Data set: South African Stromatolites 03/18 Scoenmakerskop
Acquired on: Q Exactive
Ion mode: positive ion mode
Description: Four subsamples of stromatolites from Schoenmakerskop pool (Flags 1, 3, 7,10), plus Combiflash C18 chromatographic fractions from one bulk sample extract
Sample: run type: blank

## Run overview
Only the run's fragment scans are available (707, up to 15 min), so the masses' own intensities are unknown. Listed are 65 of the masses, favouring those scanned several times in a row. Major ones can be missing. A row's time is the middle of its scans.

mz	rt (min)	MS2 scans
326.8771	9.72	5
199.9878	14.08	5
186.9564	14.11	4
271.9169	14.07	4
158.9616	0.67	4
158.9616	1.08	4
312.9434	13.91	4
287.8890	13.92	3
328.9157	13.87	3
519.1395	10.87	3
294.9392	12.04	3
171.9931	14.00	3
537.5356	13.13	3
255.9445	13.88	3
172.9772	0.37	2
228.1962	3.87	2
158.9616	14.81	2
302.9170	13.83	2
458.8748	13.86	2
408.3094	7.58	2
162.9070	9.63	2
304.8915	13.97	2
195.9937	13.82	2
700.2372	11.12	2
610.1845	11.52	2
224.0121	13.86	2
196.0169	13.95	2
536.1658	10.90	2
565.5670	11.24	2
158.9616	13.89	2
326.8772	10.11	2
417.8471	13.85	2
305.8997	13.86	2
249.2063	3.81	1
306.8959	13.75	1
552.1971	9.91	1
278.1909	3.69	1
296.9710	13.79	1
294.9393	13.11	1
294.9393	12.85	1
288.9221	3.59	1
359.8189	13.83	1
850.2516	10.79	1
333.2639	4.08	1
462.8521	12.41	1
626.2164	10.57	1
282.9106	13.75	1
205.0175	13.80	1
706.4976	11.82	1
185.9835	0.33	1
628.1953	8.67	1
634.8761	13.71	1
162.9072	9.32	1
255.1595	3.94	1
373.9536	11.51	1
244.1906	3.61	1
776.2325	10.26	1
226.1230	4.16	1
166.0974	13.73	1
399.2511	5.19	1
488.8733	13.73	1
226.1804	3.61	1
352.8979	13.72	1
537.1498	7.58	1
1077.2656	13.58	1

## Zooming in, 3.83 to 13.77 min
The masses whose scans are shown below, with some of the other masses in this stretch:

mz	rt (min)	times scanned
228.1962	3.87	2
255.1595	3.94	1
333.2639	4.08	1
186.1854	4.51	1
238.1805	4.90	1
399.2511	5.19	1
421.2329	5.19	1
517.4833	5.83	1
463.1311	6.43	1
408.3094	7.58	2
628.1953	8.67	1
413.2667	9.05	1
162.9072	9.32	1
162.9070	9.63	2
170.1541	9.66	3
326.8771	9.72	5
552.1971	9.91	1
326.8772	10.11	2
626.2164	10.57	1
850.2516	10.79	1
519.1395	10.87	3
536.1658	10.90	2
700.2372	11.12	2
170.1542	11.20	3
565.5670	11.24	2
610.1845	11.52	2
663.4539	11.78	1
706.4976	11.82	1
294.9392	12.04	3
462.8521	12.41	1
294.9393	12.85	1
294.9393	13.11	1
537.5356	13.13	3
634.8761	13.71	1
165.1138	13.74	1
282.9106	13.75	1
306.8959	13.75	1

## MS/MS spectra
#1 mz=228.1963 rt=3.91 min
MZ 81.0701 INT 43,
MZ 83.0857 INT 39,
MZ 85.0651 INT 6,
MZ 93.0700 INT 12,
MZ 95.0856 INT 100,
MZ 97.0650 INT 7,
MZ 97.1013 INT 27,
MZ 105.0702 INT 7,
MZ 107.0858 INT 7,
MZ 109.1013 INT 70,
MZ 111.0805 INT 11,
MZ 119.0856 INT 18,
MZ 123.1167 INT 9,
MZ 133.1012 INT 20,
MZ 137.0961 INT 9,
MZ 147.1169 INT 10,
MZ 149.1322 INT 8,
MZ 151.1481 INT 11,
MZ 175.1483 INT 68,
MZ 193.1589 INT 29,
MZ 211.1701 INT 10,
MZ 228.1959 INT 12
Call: The ion is C13H26NO2+. Confidence 1.00.
Peak formulas, by exact mass: 228.1959 = precursor; 211.1701 = C13H23O2+ loss of NH3; 193.1589 = C13H21O+ loss of H2O + NH3; 175.1483 = C13H19+ loss of 2 H2O + NH3; 151.1481 = C11H19+ loss of C2H7NO2; 149.1322 = C11H17+; 147.1169 = C11H15+; 133.1012 = C10H13+; 123.1167 = C9H15+; 119.0856 = C9H11+; 111.0805 = C7H11O+; 109.1013 = C8H13+; 107.0858 = C8H11+; 105.0702 = C8H9+; 97.1013 = C7H13+; 97.0650 = C6H9O+; 95.0856 = C7H11+; 93.0700 = C7H9+; 85.0651 = C5H9O+; 83.0857 = C6H11+; 81.0701 = C6H9+

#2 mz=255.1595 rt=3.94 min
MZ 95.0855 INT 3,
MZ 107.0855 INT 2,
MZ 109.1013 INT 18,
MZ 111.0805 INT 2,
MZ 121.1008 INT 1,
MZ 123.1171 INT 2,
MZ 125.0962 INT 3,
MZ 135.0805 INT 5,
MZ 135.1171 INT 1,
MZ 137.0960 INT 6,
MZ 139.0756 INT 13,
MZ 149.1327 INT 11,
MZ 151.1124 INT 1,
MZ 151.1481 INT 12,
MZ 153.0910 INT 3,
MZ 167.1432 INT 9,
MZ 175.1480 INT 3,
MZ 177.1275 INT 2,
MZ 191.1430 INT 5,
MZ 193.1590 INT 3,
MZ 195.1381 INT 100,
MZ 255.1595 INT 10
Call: The ion is C14H23O4+. Confidence 0.99.
Peak formulas, by exact mass: 255.1595 = precursor; 195.1381 = C12H19O2+ loss of C2H4O2; 191.1430 = C13H19O+ loss of CH2O2 + H2O; 167.1432 = C11H19O+ loss of C3H4O3; 151.1481 = C11H19+; 149.1327 = C11H17+; 139.0756 = C8H11O2+; 137.0960 = C9H13O+; 135.0805 = C9H11O+; 109.1013 = C8H13+

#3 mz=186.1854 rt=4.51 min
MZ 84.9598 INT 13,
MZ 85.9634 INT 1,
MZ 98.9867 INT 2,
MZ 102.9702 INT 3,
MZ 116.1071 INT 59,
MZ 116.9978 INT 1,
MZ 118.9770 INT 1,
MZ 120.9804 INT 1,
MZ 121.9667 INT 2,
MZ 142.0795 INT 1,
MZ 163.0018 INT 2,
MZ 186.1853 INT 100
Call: C11H24NO+; most likely C11H23NO as [M+H]+. No structure assigned. Confidence 0.98.
Chance of each structure for C11H23NO [M+H]+: CCC(C)CNC(=O)C(C)C(C)C (in silico) (0.20); 3-methyl-N-(2-methylbutyl)pentanamide, CCC(C)CNC(=O)CC(C)CC (0.05); N-[(2S)-2-methylbutyl]hexanamide, CCCCCC(=O)NCC(C)CC (0.05); N-pentylhexanamide, CCCCCNC(=O)CCCCC (0.03); something else (0.67)
Peak formulas, by exact mass: 186.1853 = precursor; 116.1071 = C6H14NO+ loss of C5H10

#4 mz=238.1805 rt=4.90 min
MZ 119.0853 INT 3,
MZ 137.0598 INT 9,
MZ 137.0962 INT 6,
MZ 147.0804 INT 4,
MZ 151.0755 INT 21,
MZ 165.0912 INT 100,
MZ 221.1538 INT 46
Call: The ion is C14H24NO2+. Confidence 1.00.
Peak formulas, by exact mass: 221.1538 = C14H21O2+ loss of NH3; 165.0912 = C10H13O2+ loss of C4H11N; 151.0755 = C9H11O2+ loss of C5H13N; 137.0962 = C9H13O+; 137.0598 = C8H9O2+

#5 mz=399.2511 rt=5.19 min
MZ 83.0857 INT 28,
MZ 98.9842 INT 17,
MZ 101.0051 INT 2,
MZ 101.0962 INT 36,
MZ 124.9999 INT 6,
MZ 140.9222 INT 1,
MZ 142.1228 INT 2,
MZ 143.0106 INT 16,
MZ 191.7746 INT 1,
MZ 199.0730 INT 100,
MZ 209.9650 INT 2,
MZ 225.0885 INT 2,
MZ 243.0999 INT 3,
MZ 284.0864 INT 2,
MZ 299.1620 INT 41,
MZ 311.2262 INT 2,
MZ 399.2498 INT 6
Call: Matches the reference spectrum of Tri(butoxyethyl)phosphate. Formula C18H39O7P, ion [M+H]+, structure CCCCOCCOP(=O)(OCCOCCCC)OCCOCCCC.
Peak formulas, by exact mass: 399.2498 = precursor; 299.1620 = C12H28O6P+ (piece *OP(=O)(OCCOCCCC)OCCOCCCC); 243.0999 = C8H20O6P+; 225.0885 = C8H18O5P+; 199.0730 = C6H16O5P+; 143.0106 = C2H8O5P+; 124.9999 = C2H6O4P+; 101.0962 = C6H13O+ (piece *CCOCCCC); 98.9842 = H4O4P+; 83.0857 = C6H11+

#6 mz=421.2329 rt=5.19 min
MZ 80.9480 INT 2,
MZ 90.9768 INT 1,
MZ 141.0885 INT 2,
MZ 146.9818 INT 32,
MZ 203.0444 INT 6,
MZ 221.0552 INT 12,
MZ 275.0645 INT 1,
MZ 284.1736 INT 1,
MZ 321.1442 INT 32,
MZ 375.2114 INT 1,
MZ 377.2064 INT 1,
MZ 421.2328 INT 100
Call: Comes out with scan 5, and together they fit one molecule, C18H39O7P, as [M+H]+ there and [M+Na]+ here. That would make the ion C18H39NaO7P+.
Chance of each structure for C18H39O7P [M+Na]+: Tri(butoxyethyl)phosphate, CCCCOCCOP(=O)(OCCOCCCC)OCCOCCCC (0.14); something else (0.86)
Peak formulas, by exact mass: 421.2328 = precursor; 321.1442 = C12H27NaO6P+; 221.0552 = C6H15NaO5P+; 203.0444 = C6H13NaO4P+; 146.9818 = C2H5NaO4P+; 141.0885 = C6H14NaO2+

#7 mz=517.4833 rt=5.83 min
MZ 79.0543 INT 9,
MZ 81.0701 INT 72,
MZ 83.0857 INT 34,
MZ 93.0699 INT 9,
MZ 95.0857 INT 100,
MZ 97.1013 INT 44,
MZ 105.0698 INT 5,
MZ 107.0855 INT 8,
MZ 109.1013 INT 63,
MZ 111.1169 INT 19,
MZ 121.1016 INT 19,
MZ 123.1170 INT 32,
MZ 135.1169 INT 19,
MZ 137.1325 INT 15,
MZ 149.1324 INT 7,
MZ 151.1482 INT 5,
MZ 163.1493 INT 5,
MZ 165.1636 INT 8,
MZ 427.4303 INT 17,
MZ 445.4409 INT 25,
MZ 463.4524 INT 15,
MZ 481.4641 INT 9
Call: C31H65O5+; most likely C31H64O5 as [M+H]+. No structure assigned. Confidence 0.97.
Peak formulas, by exact mass: 481.4641 = C31H61O3+ loss of 2 H2O; 463.4524 = C31H59O2+ loss of 3 H2O; 445.4409 = C31H57O+; 427.4303 = C31H55+; 165.1636 = C12H21+; 151.1482 = C11H19+; 149.1324 = C11H17+; 137.1325 = C10H17+; 135.1169 = C10H15+; 123.1170 = C9H15+; 121.1016 = C9H13+; 111.1169 = C8H15+; 109.1013 = C8H13+; 107.0855 = C8H11+; 105.0698 = C8H9+; 97.1013 = C7H13+; 95.0857 = C7H11+; 93.0699 = C7H9+; 83.0857 = C6H11+; 81.0701 = C6H9+; 79.0543 = C6H7+

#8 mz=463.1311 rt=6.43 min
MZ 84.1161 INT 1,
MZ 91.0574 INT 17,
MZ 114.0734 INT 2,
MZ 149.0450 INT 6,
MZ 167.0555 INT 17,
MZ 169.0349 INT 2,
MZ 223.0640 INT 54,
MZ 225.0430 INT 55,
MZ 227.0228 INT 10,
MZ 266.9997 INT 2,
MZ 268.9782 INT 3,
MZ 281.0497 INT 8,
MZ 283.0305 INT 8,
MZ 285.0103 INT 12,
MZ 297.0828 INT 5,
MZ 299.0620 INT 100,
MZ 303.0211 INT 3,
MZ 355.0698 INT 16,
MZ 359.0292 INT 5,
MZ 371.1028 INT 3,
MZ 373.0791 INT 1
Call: Likely siloxane background ion. Confidence 0.92.

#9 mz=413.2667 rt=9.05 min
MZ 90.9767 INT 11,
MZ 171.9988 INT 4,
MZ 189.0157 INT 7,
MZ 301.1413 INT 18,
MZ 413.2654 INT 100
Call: C24H38NaO4+; most likely C24H38O4 as [M+Na]+. No structure assigned. Confidence 0.91.
Chance of each structure for C24H38O4 [M+Na]+: Dioctyl Phthalate, CCCCCCCCOC(=O)c1ccccc1C(=O)OCCCCCCCC (0.38); Diisooctyl phthalate, CC(C)CCCCCOC(=O)c1ccccc1C(=O)OCCCCCC(C)C (0.12); CCCCCCC(C)OC(=O)c1ccccc1C(=O)OC(C)CCCCCC (0.04); bis(2-methylheptyl) benzene-1,2-dicarboxylate, CCCCCC(C)COC(=O)c1ccccc1C(=O)OCC(C)CCCCC (0.04); something else (0.42)
Peak formulas, by exact mass: 413.2654 = precursor; 301.1413 = C16H22NaO4+; 189.0157 = C8H6NaO4+

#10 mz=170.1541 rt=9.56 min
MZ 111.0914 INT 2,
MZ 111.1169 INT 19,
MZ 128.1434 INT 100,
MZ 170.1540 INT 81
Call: C10H20NO+; most likely C10H19NO as [M+H]+. No structure assigned. Confidence 0.90.
Peak formulas, by exact mass: 170.1540 = precursor; 128.1434 = C8H18N+ loss of C2H2O; 111.1169 = C8H15+ loss of C2H5NO

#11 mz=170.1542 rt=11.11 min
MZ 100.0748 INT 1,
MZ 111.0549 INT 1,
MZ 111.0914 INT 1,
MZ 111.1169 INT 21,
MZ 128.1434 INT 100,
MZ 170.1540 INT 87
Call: C10H20NO+; most likely C10H19NO as [M+H]+. No structure assigned. Confidence 0.92.
Peak formulas, by exact mass: 170.1540 = precursor; 128.1434 = C8H18N+ loss of C2H2O; 111.1169 = C8H15+ loss of C2H5NO

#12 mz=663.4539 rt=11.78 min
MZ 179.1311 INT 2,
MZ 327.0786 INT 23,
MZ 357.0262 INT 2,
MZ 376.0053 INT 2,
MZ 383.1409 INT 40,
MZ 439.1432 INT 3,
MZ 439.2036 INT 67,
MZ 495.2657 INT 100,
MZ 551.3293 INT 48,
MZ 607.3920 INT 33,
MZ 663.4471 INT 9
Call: Putatively Tris(2,4-di-tert-butylphenyl)phosphate (C42H63O4P, [M+H]+): CC(C)(C)c1ccc(OP(=O)(Oc2ccc(C(C)(C)C)cc2C(C)(C)C)Oc2ccc(C(C)(C)C)cc2C(C)(C)C)c(C(C)(C)C)c1.
Peak formulas, by exact mass: 663.4471 = precursor; 607.3920 = C38H56O4P+ loss of C4H8; 551.3293 = C34H48O4P+; 495.2657 = C30H40O4P+; 439.2036 = C26H32O4P+; 383.1409 = C22H24O4P+

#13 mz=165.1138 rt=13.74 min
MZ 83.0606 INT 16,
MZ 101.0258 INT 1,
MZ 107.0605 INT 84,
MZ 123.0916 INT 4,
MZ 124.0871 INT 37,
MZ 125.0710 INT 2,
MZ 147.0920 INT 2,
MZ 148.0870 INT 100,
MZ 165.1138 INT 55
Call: The ion is C8H13N4+. Confidence 1.00.
Peak formulas, by exact mass: 165.1138 = precursor; 148.0870 = C8H10N3+ loss of NH3; 124.0871 = C6H10N3+ loss of C2H3N; 107.0605 = C6H7N2+ loss of C2H6N2; 83.0606 = C4H7N2+ loss of C4H6N2

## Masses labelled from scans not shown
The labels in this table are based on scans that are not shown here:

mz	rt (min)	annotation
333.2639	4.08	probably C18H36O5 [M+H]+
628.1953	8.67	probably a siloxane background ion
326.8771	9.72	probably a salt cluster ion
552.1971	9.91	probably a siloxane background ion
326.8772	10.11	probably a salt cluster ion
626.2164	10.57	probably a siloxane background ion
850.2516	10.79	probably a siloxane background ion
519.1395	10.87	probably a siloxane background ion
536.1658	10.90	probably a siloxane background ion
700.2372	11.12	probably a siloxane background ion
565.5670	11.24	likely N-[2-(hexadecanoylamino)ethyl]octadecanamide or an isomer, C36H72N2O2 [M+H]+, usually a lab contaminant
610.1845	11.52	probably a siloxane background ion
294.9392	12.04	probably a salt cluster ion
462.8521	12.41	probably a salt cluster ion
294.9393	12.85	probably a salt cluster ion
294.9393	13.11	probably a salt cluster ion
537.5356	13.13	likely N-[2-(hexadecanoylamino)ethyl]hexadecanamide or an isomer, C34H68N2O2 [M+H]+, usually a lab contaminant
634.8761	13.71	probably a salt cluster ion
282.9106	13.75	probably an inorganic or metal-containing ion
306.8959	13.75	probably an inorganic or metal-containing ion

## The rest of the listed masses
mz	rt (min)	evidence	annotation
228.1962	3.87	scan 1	C13H26NO2+
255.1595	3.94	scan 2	C14H23O4+
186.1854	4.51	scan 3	probably C11H23NO [M+H]+
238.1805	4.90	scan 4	C14H24NO2+
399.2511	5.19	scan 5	putatively Tri(butoxyethyl)phosphate, C18H39O7P [M+H]+, usually a lab contaminant
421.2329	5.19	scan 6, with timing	probably [M+Na]+ of the molecule that gives 399.2511 (putatively Tri(butoxyethyl)phosphate), usually a lab contaminant
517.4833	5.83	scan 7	probably C31H64O5 [M+H]+
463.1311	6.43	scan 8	probably a siloxane background ion
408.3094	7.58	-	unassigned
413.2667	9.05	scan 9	probably C24H38O4 [M+Na]+
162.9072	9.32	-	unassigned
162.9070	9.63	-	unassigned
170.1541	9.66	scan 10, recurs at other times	probably C10H19NO [M+H]+ (perhaps background, or a peak's tail)
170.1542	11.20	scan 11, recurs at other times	probably C10H19NO [M+H]+ (perhaps background, or a peak's tail)
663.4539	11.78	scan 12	putatively Tris(2,4-di-tert-butylphenyl)phosphate, C42H63O4P [M+H]+, usually a lab contaminant
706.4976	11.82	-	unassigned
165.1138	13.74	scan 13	C8H13N4+

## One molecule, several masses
- At 5.19 min, 2 masses probably come from one molecule, putatively Tri(butoxyethyl)phosphate (C18H39O7P), usually a lab contaminant: 399.2511 [M+H]+ and 421.2329 [M+Na]+.